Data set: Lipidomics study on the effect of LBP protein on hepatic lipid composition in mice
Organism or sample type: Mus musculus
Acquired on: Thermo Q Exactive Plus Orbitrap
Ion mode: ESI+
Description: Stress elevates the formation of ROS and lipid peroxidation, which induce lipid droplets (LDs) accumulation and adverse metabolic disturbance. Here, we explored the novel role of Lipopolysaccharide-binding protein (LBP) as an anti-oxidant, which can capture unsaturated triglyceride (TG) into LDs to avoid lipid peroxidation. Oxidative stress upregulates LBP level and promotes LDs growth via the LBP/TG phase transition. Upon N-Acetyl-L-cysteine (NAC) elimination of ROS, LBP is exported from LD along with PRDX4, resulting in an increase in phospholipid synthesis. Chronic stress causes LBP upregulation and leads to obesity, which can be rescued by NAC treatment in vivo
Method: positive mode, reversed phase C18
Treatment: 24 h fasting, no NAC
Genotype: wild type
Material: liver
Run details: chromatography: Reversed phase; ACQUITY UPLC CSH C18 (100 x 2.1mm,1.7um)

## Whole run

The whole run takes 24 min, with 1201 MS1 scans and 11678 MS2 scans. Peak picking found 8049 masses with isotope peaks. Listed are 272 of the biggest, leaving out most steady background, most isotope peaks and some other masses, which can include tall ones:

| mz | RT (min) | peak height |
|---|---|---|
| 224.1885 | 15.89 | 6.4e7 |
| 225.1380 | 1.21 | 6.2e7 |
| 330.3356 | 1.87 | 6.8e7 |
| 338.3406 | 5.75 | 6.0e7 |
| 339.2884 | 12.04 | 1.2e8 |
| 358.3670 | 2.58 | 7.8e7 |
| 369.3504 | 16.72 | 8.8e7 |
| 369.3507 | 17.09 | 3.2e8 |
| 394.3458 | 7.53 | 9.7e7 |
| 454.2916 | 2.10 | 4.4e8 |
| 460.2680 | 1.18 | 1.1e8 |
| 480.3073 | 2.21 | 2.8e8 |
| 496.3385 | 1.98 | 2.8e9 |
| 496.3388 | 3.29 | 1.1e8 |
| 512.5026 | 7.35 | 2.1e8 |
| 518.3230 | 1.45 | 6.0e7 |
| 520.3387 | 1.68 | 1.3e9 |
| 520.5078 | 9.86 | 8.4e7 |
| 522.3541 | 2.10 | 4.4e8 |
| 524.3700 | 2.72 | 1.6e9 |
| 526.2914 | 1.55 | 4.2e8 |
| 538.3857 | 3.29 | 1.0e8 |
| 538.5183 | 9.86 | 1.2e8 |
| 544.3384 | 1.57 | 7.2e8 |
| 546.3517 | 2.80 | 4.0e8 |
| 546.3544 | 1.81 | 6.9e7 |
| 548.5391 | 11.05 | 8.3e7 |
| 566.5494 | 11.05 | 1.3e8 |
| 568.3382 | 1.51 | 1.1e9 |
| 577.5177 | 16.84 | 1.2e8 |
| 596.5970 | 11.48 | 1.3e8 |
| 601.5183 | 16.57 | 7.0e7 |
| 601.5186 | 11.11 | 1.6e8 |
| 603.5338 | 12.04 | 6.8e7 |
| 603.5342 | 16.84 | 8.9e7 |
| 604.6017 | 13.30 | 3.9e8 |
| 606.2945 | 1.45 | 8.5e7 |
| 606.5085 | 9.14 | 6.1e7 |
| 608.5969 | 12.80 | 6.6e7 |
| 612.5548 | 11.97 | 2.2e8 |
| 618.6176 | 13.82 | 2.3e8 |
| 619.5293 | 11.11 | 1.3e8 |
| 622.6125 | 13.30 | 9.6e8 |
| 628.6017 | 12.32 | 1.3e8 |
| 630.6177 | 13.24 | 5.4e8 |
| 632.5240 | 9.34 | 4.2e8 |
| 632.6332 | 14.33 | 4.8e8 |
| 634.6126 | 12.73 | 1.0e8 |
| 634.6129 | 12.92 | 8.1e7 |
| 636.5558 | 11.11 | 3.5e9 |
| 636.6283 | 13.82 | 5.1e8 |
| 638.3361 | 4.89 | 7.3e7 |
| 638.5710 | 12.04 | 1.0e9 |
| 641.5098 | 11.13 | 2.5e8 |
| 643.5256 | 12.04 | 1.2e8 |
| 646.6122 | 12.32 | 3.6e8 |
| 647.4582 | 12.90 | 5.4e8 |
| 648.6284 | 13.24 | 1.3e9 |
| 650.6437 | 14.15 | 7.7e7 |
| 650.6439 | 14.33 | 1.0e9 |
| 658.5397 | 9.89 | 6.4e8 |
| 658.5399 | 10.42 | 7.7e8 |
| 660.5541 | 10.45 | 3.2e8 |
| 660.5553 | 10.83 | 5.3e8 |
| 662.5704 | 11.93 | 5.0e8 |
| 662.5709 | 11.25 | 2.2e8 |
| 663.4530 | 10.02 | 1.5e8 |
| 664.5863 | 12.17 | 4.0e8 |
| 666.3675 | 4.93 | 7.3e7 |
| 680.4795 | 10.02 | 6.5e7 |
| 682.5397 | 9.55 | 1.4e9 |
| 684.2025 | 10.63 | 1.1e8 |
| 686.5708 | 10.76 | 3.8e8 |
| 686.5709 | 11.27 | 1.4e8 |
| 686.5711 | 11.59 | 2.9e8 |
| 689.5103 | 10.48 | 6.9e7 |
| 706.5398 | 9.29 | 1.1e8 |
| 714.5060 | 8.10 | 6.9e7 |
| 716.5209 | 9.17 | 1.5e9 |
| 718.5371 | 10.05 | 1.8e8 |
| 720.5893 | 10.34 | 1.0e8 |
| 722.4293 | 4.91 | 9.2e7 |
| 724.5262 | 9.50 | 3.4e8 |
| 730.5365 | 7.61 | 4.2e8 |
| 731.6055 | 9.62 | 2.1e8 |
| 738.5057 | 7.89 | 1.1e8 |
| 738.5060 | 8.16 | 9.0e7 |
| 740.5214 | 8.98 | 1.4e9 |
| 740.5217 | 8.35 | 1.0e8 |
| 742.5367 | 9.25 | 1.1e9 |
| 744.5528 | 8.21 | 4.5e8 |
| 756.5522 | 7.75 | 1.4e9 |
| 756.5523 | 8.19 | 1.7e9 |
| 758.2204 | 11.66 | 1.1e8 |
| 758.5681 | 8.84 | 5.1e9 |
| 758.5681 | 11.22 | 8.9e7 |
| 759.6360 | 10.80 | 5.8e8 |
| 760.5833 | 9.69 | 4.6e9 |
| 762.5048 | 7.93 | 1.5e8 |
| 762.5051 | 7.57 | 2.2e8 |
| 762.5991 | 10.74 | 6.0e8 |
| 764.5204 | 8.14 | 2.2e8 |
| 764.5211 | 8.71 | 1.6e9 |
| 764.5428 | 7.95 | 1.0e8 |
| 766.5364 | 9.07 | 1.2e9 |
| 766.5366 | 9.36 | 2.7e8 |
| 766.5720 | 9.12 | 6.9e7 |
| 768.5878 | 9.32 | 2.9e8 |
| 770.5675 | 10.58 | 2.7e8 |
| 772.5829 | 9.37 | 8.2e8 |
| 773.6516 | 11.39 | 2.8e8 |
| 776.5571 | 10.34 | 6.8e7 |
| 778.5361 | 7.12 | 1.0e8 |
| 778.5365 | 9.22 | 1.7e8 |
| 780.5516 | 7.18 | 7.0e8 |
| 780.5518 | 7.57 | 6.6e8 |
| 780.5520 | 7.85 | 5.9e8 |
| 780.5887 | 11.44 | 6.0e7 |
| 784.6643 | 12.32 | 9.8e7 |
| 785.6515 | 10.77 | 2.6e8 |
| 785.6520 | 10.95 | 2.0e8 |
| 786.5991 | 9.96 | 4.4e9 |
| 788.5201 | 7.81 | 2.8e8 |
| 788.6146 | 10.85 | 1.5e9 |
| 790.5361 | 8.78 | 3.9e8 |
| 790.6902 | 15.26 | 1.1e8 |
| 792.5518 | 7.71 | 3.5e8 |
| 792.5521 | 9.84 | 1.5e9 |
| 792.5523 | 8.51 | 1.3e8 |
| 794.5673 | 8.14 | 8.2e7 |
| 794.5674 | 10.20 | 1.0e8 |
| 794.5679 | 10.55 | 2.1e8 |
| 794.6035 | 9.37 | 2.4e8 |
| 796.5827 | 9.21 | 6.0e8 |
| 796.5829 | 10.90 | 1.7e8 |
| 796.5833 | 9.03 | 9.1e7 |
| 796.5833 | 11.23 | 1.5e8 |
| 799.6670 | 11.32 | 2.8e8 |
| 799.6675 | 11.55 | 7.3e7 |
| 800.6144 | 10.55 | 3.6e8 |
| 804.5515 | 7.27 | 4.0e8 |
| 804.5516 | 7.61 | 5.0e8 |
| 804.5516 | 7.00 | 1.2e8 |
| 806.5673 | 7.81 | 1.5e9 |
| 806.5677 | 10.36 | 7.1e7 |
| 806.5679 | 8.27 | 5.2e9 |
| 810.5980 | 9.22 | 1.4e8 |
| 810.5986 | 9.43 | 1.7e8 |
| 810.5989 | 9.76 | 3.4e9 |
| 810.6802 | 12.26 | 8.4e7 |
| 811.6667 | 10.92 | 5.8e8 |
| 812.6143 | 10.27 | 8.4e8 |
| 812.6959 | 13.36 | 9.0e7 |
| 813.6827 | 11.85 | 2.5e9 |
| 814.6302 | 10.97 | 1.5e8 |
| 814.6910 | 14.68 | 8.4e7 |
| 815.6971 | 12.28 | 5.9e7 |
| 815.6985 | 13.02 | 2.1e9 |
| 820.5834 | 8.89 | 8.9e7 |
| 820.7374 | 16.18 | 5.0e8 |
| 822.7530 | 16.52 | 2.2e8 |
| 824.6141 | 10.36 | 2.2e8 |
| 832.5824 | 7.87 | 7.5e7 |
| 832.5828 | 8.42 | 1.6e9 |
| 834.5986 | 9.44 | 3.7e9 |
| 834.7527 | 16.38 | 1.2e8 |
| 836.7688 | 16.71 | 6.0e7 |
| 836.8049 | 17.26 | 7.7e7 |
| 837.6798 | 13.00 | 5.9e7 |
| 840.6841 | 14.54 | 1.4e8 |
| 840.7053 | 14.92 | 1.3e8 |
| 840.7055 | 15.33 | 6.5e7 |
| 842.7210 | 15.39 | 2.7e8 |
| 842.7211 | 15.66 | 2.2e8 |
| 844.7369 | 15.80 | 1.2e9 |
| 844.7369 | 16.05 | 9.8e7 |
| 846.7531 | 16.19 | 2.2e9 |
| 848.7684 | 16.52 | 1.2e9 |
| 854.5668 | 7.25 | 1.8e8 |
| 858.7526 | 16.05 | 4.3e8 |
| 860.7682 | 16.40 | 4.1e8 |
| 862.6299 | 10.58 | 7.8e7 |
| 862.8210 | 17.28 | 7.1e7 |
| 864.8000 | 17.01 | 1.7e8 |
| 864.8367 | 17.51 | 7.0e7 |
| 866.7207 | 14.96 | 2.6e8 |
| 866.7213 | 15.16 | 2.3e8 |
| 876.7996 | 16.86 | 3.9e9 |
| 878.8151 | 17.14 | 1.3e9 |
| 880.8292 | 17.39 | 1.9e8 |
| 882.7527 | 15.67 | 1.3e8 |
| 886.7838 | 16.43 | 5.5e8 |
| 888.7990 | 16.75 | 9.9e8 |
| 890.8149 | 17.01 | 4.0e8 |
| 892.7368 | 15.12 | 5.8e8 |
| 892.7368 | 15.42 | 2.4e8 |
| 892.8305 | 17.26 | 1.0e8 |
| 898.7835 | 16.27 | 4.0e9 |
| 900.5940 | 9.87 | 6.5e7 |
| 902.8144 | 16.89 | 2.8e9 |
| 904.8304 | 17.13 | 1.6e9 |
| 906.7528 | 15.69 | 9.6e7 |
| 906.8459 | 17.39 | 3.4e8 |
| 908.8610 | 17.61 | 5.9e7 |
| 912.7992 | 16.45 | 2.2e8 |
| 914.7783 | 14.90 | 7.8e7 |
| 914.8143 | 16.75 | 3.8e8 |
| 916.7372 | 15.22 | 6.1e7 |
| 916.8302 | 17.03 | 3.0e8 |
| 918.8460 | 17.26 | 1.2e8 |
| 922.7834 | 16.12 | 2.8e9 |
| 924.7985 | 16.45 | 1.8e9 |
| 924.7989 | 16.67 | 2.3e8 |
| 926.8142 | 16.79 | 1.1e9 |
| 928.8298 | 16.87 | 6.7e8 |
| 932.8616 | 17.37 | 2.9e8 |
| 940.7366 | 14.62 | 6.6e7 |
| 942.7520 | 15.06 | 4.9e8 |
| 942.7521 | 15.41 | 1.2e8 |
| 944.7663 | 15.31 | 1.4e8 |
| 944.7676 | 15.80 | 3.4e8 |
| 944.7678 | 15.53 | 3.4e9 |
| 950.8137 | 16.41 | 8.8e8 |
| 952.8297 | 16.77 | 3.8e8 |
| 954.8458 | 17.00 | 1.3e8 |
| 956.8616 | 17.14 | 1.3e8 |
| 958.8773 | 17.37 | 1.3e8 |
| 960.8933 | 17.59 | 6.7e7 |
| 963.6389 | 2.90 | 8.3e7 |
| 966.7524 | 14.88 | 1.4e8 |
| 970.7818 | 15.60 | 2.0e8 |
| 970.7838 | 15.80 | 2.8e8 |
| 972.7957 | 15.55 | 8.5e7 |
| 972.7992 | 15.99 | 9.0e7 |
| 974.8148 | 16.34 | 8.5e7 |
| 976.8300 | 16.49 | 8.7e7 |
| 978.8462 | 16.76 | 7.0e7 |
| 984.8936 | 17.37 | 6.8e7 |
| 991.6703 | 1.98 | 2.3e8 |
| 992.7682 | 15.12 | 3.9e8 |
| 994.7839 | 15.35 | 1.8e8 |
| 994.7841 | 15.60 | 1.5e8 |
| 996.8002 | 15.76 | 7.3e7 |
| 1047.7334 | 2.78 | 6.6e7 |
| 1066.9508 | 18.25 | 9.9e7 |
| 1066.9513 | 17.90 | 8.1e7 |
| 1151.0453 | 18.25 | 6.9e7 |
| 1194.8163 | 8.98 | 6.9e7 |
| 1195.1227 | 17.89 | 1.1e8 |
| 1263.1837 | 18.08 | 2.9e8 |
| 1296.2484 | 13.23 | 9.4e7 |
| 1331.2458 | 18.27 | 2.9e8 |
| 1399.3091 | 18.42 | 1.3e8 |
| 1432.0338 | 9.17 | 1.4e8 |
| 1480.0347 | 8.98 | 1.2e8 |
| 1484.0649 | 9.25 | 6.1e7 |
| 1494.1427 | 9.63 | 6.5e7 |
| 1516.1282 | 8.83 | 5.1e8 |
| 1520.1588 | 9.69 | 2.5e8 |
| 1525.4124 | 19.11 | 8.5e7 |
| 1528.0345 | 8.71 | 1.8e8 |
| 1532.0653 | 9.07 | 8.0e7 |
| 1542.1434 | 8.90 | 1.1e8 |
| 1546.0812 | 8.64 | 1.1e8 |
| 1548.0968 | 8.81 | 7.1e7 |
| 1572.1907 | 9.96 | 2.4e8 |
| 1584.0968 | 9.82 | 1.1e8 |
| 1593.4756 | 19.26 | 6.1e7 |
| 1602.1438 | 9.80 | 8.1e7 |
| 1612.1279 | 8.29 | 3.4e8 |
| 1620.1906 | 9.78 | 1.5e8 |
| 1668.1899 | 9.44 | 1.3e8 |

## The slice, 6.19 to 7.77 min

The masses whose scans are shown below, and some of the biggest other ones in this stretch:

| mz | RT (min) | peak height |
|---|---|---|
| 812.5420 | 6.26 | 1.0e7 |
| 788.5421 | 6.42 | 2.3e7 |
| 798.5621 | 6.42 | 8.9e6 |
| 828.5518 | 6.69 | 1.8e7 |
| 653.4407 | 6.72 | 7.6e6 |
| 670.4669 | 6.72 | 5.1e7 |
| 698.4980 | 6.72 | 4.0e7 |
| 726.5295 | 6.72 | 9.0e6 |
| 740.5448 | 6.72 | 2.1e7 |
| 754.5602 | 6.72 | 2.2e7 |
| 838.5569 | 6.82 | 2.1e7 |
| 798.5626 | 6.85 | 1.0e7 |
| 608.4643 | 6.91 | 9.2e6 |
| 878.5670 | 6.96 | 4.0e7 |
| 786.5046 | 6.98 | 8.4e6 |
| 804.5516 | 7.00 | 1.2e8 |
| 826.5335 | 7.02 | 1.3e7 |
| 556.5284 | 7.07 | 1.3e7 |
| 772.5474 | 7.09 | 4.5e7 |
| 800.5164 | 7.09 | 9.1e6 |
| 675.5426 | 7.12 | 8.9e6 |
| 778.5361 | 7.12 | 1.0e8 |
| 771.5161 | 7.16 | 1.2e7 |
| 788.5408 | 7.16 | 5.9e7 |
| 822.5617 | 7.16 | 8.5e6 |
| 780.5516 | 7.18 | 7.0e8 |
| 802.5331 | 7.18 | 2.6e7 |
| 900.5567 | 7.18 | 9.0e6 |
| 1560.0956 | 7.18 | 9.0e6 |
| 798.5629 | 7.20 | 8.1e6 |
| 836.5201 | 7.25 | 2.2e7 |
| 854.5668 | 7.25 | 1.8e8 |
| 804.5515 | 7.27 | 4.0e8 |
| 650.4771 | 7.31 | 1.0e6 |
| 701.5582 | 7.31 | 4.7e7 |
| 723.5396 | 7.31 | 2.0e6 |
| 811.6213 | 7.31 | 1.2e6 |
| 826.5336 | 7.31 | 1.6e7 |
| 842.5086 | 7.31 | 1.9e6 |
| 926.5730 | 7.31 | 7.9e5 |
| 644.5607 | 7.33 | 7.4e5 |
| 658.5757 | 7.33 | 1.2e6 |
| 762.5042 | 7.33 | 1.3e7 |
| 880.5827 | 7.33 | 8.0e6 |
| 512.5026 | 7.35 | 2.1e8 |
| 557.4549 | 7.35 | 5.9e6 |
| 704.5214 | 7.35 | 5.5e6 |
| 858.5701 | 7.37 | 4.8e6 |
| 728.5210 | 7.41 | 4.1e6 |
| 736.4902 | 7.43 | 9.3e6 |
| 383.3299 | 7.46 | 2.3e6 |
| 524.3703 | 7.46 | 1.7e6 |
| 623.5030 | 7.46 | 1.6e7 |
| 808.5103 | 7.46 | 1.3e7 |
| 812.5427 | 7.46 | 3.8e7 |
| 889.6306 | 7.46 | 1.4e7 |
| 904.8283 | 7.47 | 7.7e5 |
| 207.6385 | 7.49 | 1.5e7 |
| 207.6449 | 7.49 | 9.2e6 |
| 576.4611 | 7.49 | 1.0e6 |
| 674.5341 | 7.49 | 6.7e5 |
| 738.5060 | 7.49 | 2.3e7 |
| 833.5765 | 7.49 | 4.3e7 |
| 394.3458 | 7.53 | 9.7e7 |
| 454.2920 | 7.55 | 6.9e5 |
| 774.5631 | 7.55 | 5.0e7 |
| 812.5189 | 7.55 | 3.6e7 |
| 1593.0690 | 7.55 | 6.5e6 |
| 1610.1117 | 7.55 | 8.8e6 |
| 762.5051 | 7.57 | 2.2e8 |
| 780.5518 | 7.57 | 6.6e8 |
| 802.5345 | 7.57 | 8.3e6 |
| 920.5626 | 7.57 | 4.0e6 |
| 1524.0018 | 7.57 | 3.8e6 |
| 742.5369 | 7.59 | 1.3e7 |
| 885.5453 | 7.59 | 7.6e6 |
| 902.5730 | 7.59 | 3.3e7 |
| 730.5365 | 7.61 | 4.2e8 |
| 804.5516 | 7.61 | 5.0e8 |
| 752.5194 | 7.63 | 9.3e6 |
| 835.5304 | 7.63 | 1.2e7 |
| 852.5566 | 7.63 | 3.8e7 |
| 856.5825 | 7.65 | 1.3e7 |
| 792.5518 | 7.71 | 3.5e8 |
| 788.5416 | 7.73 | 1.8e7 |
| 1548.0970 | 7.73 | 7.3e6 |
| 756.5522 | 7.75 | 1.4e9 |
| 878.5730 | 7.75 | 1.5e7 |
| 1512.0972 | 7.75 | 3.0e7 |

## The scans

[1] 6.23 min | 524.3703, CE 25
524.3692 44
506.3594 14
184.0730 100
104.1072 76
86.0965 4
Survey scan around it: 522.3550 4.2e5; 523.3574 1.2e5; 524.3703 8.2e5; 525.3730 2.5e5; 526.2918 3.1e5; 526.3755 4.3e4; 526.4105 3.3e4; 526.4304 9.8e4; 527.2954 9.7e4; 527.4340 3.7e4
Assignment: Level 3: LPC 18:0 | C26H54NO7P | [M+H]+.
Peak formulas, by exact mass:
  86.0965: C5H12N+
  104.1072: C5H14NO+
  184.0730: C5H15NO4P+
  506.3594: C26H53NO6P+ (loss of H2O)
  524.3692: C26H55NO7P+ (precursor)

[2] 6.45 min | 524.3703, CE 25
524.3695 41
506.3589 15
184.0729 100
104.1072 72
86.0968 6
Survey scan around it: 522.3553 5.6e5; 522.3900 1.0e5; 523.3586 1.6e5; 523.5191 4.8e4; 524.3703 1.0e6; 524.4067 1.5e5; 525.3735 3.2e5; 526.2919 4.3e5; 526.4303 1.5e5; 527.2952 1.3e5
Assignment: Fragments are those of a lysophosphatidylcholine. Mass fits LPC 18:0, C26H54NO7P, as [M+H]+. Branching and the place of the chain on the backbone are not determined.
Peak formulas, by exact mass:
  86.0968: C5H12N+
  104.1072: C5H14NO+
  184.0729: C5H15NO4P+
  524.3695: C26H55NO7P+ (precursor)

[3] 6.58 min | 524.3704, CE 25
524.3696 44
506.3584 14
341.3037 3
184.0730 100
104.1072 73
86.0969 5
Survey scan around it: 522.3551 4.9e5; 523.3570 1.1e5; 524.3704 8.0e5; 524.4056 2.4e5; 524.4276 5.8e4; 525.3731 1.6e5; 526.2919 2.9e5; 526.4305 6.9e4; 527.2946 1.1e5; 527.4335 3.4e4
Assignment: LPC 18:0, C26H54NO7P, [M+H]+; lysophosphatidylcholine by its class-specific fragments.
Peak formulas, by exact mass:
  86.0969: C5H12N+
  104.1072: C5H14NO+
  184.0730: C5H15NO4P+
  524.3696: C26H55NO7P+ (precursor)

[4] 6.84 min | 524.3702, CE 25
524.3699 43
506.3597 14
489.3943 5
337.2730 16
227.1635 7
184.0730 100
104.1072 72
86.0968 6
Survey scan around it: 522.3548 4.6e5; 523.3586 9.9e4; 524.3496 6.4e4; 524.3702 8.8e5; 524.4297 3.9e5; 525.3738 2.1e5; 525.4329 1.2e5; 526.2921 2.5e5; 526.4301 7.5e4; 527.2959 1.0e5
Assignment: Level 3: LPC 18:0 | C26H54NO7P | [M+H]+.
Peak formulas, by exact mass:
  86.0968: C5H12N+
  104.1072: C5H14NO+
  184.0730: C5H15NO4P+
  506.3597: C26H53NO6P+ (loss of H2O)
  524.3699: C26H55NO7P+ (precursor)

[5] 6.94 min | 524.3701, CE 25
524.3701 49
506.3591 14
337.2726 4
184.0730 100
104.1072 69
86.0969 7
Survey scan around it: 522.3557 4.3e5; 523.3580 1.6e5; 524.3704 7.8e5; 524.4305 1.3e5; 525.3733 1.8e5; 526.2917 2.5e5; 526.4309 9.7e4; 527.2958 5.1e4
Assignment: [M+H]+ of LPC 18:0, C26H54NO7P (rule-based lipid annotation).
Peak formulas, by exact mass:
  86.0969: C5H12N+
  104.1072: C5H14NO+
  184.0730: C5H15NO4P+
  506.3591: C26H53NO6P+ (loss of H2O)
  524.3701: C26H55NO7P+ (precursor)

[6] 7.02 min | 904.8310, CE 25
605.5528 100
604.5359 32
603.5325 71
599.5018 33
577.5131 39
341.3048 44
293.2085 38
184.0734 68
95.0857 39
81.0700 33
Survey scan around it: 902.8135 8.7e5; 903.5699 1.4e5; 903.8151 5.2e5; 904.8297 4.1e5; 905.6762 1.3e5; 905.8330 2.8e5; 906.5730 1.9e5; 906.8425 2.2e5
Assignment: Precursor ion composition C57H110NO6+; no structure assigned.
Peak formulas, by exact mass:
  81.0700: C6H9+
  95.0857: C7H11+
  341.3048: C21H41O3+
  605.5528: C39H73O4+

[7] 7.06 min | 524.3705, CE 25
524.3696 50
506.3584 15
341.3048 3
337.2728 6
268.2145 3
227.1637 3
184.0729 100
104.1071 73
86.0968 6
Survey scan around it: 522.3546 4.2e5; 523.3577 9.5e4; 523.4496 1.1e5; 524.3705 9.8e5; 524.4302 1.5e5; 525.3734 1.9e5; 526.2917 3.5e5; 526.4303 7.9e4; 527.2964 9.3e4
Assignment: lysophosphatidylcholine; LPC 18:0; C26H54NO7P; [M+H]+.
Peak formulas, by exact mass:
  86.0968: C5H12N+
  104.1071: C5H14NO+
  184.0729: C5H15NO4P+
  524.3696: C26H55NO7P+ (precursor)

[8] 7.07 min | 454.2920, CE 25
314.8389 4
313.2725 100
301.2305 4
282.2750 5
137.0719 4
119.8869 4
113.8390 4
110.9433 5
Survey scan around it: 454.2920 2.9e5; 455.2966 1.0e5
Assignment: [M+H]+ of LPE 16:0, C21H44NO7P (rule-based lipid annotation).

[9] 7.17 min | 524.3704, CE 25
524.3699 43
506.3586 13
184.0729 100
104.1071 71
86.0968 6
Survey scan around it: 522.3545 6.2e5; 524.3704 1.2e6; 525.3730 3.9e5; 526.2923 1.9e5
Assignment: LPC 18:0, C26H54NO7P, [M+H]+; lysophosphatidylcholine by its class-specific fragments. Branching and the place of the chain on the backbone are not determined.
Peak formulas, by exact mass:
  86.0968: C5H12N+
  104.1071: C5H14NO+
  184.0729: C5H15NO4P+
  524.3699: C26H55NO7P+ (precursor)

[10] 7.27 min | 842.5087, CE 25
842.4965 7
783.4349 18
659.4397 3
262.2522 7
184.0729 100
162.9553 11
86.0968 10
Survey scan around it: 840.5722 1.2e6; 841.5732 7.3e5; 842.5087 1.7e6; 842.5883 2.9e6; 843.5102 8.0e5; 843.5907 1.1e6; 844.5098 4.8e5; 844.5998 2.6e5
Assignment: Lipid PC 38:7 (C46H78NO8P, [M+K]+); chains and positions are not fixed. This ion alone may not settle the call.
Peak formulas, by exact mass:
  86.0968: C5H12N+
  162.9553: C2H5KO4P+
  262.2522: C18H32N+
  783.4349: C43H69KO8P+ (loss of C3H9N)

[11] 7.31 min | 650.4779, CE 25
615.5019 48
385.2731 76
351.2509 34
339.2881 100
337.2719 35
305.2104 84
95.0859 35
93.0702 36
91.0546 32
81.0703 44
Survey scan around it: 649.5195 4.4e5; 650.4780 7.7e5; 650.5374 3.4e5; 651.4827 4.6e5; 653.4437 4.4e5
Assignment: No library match. No confident formula. Fragments with one fitting formula: 95.0859 C7H11+, 93.0702 C7H9+, 91.0546 C7H7+, 81.0703 C6H9+. Often a marker: 91.0546 (benzyl or tropylium); isomers are possible.

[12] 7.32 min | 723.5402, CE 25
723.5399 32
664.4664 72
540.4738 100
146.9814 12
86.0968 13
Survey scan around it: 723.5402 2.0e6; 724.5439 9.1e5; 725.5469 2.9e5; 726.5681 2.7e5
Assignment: Lipid SM 34:2;O2 (C39H77N2O6P, [M+Na]+); chains and positions are not fixed.
Peak formulas, by exact mass:
  86.0968: C5H12N+
  146.9814: C2H5NaO4P+
  540.4738: C34H63NNaO2+
  664.4664: C36H68NNaO6P+ (loss of C3H9N)
  723.5399: C39H77N2NaO6P+ (precursor)

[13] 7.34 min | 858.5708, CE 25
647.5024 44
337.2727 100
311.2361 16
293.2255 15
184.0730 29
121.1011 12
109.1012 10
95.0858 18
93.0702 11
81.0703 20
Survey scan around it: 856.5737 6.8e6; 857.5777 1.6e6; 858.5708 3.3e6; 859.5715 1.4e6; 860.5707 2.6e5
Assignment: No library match. No confident formula. Fragments with one fitting formula: 121.1011 C9H13+, 109.1012 C8H13+, 95.0858 C7H11+, 93.0702 C7H9+, 81.0703 C6H9+.

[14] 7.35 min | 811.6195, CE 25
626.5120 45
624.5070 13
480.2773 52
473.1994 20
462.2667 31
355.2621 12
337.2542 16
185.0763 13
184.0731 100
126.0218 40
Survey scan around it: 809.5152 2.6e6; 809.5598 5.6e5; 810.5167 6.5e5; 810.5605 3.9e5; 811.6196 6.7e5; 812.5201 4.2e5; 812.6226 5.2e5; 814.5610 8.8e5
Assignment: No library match. No confident formula.

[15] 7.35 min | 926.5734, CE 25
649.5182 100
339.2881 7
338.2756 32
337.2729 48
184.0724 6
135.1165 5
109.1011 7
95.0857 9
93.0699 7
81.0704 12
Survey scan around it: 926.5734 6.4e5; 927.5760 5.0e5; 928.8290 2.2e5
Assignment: Fragments are those of a phosphatidylinositol. Mass fits PI 40:7, C49H81O13P, as [M+NH4]+. Only the total of carbons and double bonds is known.
Peak formulas, by exact mass:
  81.0704: C6H9+
  93.0699: C7H9+
  95.0857: C7H11+
  109.1011: C8H13+
  135.1165: C10H15+
  337.2729: C21H37O3+

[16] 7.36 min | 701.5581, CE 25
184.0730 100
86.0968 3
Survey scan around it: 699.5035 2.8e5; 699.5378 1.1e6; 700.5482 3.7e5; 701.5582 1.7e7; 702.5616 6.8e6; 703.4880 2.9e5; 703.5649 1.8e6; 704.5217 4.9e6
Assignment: Comes out with scan 12, and together they fit one molecule, C39H77N2O6P, as [M+Na]+ there and [M+H]+ here. That would make the ion C39H78N2O6P+.
Peak formulas, by exact mass:
  184.0730: C5H15NO4P+

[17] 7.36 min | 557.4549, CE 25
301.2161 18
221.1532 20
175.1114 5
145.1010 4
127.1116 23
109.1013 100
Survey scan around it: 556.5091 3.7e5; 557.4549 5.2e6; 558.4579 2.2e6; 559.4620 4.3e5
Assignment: The ion is C36H61O4+.
Peak formulas, by exact mass:
  109.1013: C8H13+
  127.1116: C8H15O+
  175.1114: C12H15O+
  221.1532: C14H21O2+
  301.2161: C20H29O2+

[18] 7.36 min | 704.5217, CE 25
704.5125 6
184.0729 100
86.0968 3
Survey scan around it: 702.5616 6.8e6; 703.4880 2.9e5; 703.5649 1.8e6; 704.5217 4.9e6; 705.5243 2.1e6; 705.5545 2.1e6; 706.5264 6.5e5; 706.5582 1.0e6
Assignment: Fragments are those of a phosphatidylcholine. Mass fits PC 30:1, C38H74NO8P, as [M+H]+.
Peak formulas, by exact mass:
  184.0729: C5H15NO4P+

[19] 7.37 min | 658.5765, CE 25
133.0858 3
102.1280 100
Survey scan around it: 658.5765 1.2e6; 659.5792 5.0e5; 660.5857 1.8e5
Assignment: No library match. Formula candidates: C42H76NO4+, score 0.89. Fragments with one fitting formula: 102.1280 C6H16N+.

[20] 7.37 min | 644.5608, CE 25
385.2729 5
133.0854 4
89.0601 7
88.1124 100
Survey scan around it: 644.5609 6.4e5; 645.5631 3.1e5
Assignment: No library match. Formula candidates: C41H74NO4+, score 0.68. Fragments with one fitting formula: 89.0601 C4H9O2+, 88.1124 C5H14N+.

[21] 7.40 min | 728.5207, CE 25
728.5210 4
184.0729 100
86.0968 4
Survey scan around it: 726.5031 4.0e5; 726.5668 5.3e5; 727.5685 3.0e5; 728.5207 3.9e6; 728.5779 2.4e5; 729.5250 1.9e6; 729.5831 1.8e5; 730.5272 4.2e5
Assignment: Lipid PC 32:3 (C40H74NO8P, [M+H]+); chains and positions are not fixed.
Peak formulas, by exact mass:
  184.0729: C5H15NO4P+
  728.5210: C40H75NO8P+ (precursor)

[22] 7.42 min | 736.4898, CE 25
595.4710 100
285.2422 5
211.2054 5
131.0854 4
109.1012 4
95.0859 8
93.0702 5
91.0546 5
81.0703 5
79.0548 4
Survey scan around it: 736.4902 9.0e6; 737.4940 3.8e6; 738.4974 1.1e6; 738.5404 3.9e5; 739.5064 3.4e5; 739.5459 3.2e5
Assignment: phosphatidylethanolamine; PE 36:6; C41H70NO8P; [M+H]+. Sum composition; the individual chains are not resolved.
Peak formulas, by exact mass:
  81.0703: C6H9+
  91.0546: C7H7+
  93.0702: C7H9+
  95.0859: C7H11+
  109.1012: C8H13+
  131.0854: C10H11+
  211.2054: C14H27O+
  285.2422: C17H33O3+

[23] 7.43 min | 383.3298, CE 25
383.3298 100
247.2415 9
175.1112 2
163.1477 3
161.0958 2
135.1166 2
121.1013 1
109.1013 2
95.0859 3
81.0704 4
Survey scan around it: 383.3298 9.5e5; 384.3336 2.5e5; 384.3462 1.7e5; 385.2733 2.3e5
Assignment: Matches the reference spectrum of Cholest-4,6-Dien-3-One. Formula C27H42O, ion [M+H]+, structure C12C=CC3=CC(=O)CCC3(C)C1CCC1(C)C(C(C)CCCC(C)C)CCC21.
Peak formulas, by exact mass:
  81.0704: C6H9+
  95.0859: C7H11+
  109.1013: C8H13+
  121.1013: C9H13+
  135.1166: C10H15+
  161.0958: C11H13O+
  163.1477: C12H19+
  175.1112: C12H15O+
  247.2415: C18H31+
  383.3298: C27H43O+ (precursor)

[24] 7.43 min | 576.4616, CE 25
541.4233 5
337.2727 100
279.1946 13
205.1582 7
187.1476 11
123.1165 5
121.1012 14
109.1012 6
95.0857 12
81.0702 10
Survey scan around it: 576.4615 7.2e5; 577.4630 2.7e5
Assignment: Lipid: DG 14:3_18:2 (C35H58O5, [M+NH4]+).
Peak formulas, by exact mass:
  81.0702: C6H9+
  95.0857: C7H11+
  109.1012: C8H13+
  121.1012: C9H13+
  123.1165: C9H15+
  187.1476: C14H19+
  205.1582: C14H21O+
  337.2727: C21H37O3+

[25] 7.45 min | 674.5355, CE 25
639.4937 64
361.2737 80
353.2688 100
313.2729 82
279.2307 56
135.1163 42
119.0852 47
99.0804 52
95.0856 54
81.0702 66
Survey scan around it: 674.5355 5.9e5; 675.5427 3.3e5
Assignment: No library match. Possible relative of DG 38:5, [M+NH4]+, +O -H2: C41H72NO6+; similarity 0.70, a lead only. No confident formula. Fragments with one fitting formula: 119.0852 C9H11+, 99.0804 C6H11O+, 95.0856 C7H11+, 81.0702 C6H9+.

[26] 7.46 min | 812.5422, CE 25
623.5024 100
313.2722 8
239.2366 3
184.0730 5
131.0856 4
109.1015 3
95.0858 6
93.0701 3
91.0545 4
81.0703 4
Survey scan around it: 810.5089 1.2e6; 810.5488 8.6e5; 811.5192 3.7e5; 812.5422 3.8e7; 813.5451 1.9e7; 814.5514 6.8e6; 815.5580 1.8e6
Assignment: Lipid: PG 38:6 (C44H75O10P, [M+NH4]+). Only the total of carbons and double bonds is known.
Peak formulas, by exact mass:
  81.0703: C6H9+
  91.0545: C7H7+
  95.0858: C7H11+
  131.0856: C10H11+

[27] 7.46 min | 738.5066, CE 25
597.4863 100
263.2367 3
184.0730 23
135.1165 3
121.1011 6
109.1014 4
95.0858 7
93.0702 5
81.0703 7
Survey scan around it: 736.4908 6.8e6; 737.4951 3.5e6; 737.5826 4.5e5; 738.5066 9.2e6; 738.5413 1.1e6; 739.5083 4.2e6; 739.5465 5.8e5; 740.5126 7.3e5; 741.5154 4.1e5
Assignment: The ion is C41H73NO8P+.

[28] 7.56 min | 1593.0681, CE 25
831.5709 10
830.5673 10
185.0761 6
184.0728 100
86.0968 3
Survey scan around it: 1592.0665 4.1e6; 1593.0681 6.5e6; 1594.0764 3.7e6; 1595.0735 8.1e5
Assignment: Probably PE 40:8, C45H74NO8P, as [2M+NH4]+. This ion alone may not settle the call.

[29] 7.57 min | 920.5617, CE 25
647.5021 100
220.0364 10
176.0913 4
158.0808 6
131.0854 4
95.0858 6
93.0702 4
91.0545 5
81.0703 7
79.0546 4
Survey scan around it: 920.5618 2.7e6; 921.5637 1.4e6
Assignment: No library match. No confident formula. Fragments with one fitting formula: 95.0858 C7H11+, 91.0545 C7H7+, 81.0703 C6H9+.

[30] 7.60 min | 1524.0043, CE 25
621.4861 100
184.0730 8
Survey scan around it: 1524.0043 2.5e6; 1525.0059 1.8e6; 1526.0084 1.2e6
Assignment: Ion formula probably C86H145N2O16P2+. This ion alone may not settle the call. Much of the strong signal is not assigned to this ion.

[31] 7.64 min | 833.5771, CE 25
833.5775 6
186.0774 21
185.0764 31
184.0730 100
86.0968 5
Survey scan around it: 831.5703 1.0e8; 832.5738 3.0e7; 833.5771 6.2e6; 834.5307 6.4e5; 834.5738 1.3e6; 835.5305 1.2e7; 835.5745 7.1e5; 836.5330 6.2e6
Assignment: Ion formula probably C47H82N2O8P+.
Peak formulas, by exact mass:
  86.0968: C5H12N+
  184.0730: C5H15NO4P+
  833.5775: C47H82N2O8P+ (precursor)

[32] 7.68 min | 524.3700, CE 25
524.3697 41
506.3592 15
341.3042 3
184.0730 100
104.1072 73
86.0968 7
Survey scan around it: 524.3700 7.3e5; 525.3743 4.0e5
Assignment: Fragments are those of a lysophosphatidylcholine. Mass fits LPC 18:0, C26H54NO7P, as [M+H]+.
Peak formulas, by exact mass:
  86.0968: C5H12N+
  104.1072: C5H14NO+
  184.0730: C5H15NO4P+
  506.3592: C26H53NO6P+ (loss of H2O)
  524.3697: C26H55NO7P+ (precursor)

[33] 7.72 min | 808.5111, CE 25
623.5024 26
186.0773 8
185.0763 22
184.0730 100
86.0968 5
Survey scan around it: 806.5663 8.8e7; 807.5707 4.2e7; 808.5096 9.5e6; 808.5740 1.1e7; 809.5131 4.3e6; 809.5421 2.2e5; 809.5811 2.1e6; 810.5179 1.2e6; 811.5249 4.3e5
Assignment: Lipid PS 38:6 (C44H74NO10P, [M+H]+); chains and positions are not fixed.
Peak formulas, by exact mass:
  86.0968: C5H12N+
  184.0730: C5H15NO4P+

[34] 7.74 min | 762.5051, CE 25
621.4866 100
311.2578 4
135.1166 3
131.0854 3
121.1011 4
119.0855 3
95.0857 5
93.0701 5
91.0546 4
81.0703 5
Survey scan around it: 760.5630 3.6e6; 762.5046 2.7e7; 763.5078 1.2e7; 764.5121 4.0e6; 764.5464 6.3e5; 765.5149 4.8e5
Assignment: PE 38:7, C43H72NO8P, [M+H]+; phosphatidylethanolamine by its class-specific fragments.
Peak formulas, by exact mass:
  81.0703: C6H9+
  91.0546: C7H7+
  93.0701: C7H9+
  95.0857: C7H11+

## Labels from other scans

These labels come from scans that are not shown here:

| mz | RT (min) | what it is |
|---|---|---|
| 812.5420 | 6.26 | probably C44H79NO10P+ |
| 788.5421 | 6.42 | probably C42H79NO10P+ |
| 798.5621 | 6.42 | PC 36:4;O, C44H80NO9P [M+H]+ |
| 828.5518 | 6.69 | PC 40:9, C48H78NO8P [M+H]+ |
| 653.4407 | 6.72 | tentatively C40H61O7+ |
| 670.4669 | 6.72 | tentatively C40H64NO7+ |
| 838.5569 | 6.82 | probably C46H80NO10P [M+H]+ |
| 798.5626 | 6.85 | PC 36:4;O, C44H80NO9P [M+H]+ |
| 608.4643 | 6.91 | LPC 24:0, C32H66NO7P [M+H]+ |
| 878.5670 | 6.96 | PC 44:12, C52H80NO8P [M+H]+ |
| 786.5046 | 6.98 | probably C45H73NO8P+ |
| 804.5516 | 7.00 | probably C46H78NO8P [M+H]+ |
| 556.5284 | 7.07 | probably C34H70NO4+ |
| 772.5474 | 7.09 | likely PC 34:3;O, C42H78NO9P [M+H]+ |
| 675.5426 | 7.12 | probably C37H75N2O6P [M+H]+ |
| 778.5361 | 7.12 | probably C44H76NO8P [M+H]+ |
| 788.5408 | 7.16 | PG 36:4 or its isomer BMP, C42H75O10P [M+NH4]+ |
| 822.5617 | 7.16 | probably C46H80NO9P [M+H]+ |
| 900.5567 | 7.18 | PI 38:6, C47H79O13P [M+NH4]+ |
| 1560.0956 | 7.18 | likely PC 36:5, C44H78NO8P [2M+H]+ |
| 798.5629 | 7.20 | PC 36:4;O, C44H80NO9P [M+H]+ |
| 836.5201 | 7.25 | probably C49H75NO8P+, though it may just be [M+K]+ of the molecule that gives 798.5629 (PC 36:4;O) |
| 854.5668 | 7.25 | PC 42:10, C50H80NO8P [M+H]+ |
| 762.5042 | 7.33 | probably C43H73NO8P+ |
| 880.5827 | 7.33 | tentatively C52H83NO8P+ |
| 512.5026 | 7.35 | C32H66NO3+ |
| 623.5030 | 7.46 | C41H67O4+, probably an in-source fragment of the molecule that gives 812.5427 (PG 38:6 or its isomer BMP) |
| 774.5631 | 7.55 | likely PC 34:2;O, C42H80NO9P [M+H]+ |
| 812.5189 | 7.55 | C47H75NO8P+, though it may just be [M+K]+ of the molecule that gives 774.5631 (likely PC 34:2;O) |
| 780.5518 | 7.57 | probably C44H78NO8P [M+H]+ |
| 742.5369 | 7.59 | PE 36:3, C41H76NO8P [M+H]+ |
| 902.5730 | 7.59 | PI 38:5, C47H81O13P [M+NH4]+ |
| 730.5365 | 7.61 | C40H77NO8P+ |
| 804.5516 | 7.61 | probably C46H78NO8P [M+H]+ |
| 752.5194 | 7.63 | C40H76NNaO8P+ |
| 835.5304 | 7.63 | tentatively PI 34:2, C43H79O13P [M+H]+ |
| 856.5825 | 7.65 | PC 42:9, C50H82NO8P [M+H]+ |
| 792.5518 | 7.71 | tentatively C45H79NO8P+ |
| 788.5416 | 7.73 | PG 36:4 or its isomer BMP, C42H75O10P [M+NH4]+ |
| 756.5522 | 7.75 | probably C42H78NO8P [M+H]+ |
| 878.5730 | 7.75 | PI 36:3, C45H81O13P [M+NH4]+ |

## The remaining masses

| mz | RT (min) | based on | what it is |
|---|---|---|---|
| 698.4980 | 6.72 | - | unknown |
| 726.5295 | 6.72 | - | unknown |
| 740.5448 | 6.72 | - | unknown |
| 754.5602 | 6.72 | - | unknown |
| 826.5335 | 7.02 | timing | probably [M+Na]+ of the molecule that gives 804.5516 (C46H78NO8P) |
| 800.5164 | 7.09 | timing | probably [M+Na]+ of the molecule that gives 778.5361 (C44H76NO8P) |
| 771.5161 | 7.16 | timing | probably [M+H]+ of the molecule that gives 788.5408 (PG 36:4 or its isomer BMP) |
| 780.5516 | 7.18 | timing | probably [M+H]+ of the molecule that gives 1560.0956 (likely PC 36:5) |
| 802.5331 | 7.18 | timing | probably [M+Na]+ of the molecule that gives 1560.0956 (likely PC 36:5) |
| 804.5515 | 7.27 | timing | probably [M+H]+ of the molecule that gives 842.5086 (likely PC 38:7) |
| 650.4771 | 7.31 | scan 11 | unknown |
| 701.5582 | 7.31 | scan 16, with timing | probably [M+H]+ of the molecule that gives 723.5396 (SM 34:2;O2) |
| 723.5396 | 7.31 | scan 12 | SM 34:2;O2, C39H77N2O6P [M+Na]+ |
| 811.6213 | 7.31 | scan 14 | unknown |
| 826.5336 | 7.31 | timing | probably [M+Na]+ of the molecule that gives 842.5086 (likely PC 38:7) |
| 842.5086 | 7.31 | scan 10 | likely PC 38:7, C46H78NO8P [M+K]+ |
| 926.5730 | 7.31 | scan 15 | PI 40:7, C49H81O13P [M+NH4]+ |
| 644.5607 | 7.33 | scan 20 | unknown |
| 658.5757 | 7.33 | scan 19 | unknown |
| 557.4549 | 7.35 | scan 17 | C36H61O4+ |
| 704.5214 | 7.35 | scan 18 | PC 30:1, C38H74NO8P [M+H]+ |
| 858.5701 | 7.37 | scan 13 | unknown |
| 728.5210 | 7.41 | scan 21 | PC 32:3, C40H74NO8P [M+H]+ |
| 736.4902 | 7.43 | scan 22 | PE 36:6, C41H70NO8P [M+H]+ |
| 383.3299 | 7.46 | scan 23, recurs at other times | putatively Cholest-4,6-Dien-3-One, C27H42O [M+H]+ (perhaps background, or a peak's tail) |
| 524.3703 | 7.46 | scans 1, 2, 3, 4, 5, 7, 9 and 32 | LPC 18:0, C26H54NO7P [M+H]+ |
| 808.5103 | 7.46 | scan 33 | PS 38:6, C44H74NO10P [M+H]+ |
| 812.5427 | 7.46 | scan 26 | PG 38:6 or its isomer BMP, C44H75O10P [M+NH4]+ |
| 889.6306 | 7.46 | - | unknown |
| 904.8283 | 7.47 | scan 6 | C57H110NO6+ |
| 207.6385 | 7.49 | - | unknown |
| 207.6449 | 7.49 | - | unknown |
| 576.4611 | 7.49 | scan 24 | DG 14:3_18:2, C35H58O5 [M+NH4]+ |
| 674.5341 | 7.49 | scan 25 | unknown |
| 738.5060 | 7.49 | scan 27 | probably C41H73NO8P+ |
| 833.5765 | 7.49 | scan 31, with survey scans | probably an isotope peak of 830.5674, and not the ion that its scan alone suggests |
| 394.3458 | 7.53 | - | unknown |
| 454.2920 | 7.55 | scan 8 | LPE 16:0, C21H44NO7P [M+H]+ |
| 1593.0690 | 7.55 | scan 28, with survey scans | probably an isotope peak of 1592.0658, and not the ion that its scan alone suggests |
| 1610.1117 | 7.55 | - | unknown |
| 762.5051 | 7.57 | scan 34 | PE 38:7, C43H72NO8P [M+H]+ |
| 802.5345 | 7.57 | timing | probably [M+Na]+ of the molecule that gives 780.5518 (C44H78NO8P) |
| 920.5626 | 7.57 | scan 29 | unknown |
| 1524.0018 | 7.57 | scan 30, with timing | probably [2M+H]+ of the molecule that gives 762.5051 (PE 38:7) |
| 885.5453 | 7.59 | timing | probably [M+H]+ of the molecule that gives 902.5730 (PI 38:5) |
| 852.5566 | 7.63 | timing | probably [M+NH4]+ of the molecule that gives 835.5304 (tentatively PI 34:2) |
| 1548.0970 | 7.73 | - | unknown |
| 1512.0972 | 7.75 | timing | probably [2M+H]+ of the molecule that gives 756.5522 (C42H78NO8P) |

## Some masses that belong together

- At 7.00 min, 2 masses probably come from one molecule, C46H78NO8P: 804.5516 [M+H]+ and 826.5335 [M+Na]+.
- At 7.12 min, 2 masses probably come from one molecule, C44H76NO8P: 778.5361 [M+H]+ and 800.5164 [M+Na]+.
- At 7.16 min, 2 masses probably come from one molecule, PG 36:4 or its isomer BMP (C42H75O10P): 788.5408 [M+NH4]+ and 771.5161 [M+H]+.
- At 7.18 min, 3 masses probably come from one molecule, likely PC 36:5 (C44H78NO8P): 1560.0956 [2M+H]+, 780.5516 [M+H]+ and 802.5331 [M+Na]+.
- At 7.31 min, 2 masses probably come from one molecule, SM 34:2;O2 (C39H77N2O6P): 723.5396 [M+Na]+ and 701.5582 [M+H]+.
- At 7.31 min, 3 masses probably come from one molecule, likely PC 38:7 (C46H78NO8P): 842.5086 [M+K]+, 804.5515 [M+H]+ and 826.5336 [M+Na]+.
- At 7.46 min, 2 masses probably come from one molecule, PG 38:6 or its isomer BMP (C44H75O10P): 812.5427 [M+NH4]+ and 623.5030 fragment.
- At 7.57 min, 2 masses probably come from one molecule, PE 38:7 (C43H72NO8P): 762.5051 [M+H]+ and 1524.0018 [2M+H]+.
- At 7.57 min, 2 masses probably come from one molecule, C44H78NO8P: 780.5518 [M+H]+ and 802.5345 [M+Na]+.
- At 7.59 min, 2 masses probably come from one molecule, PI 38:5 (C47H81O13P): 902.5730 [M+NH4]+ and 885.5453 [M+H]+.
- At 7.63 min, 2 masses probably come from one molecule, tentatively PI 34:2 (C43H79O13P): 835.5304 [M+H]+ and 852.5566 [M+NH4]+.
- At 7.75 min, 2 masses probably come from one molecule, C42H78NO8P: 756.5522 [M+H]+ and 1512.0972 [2M+H]+.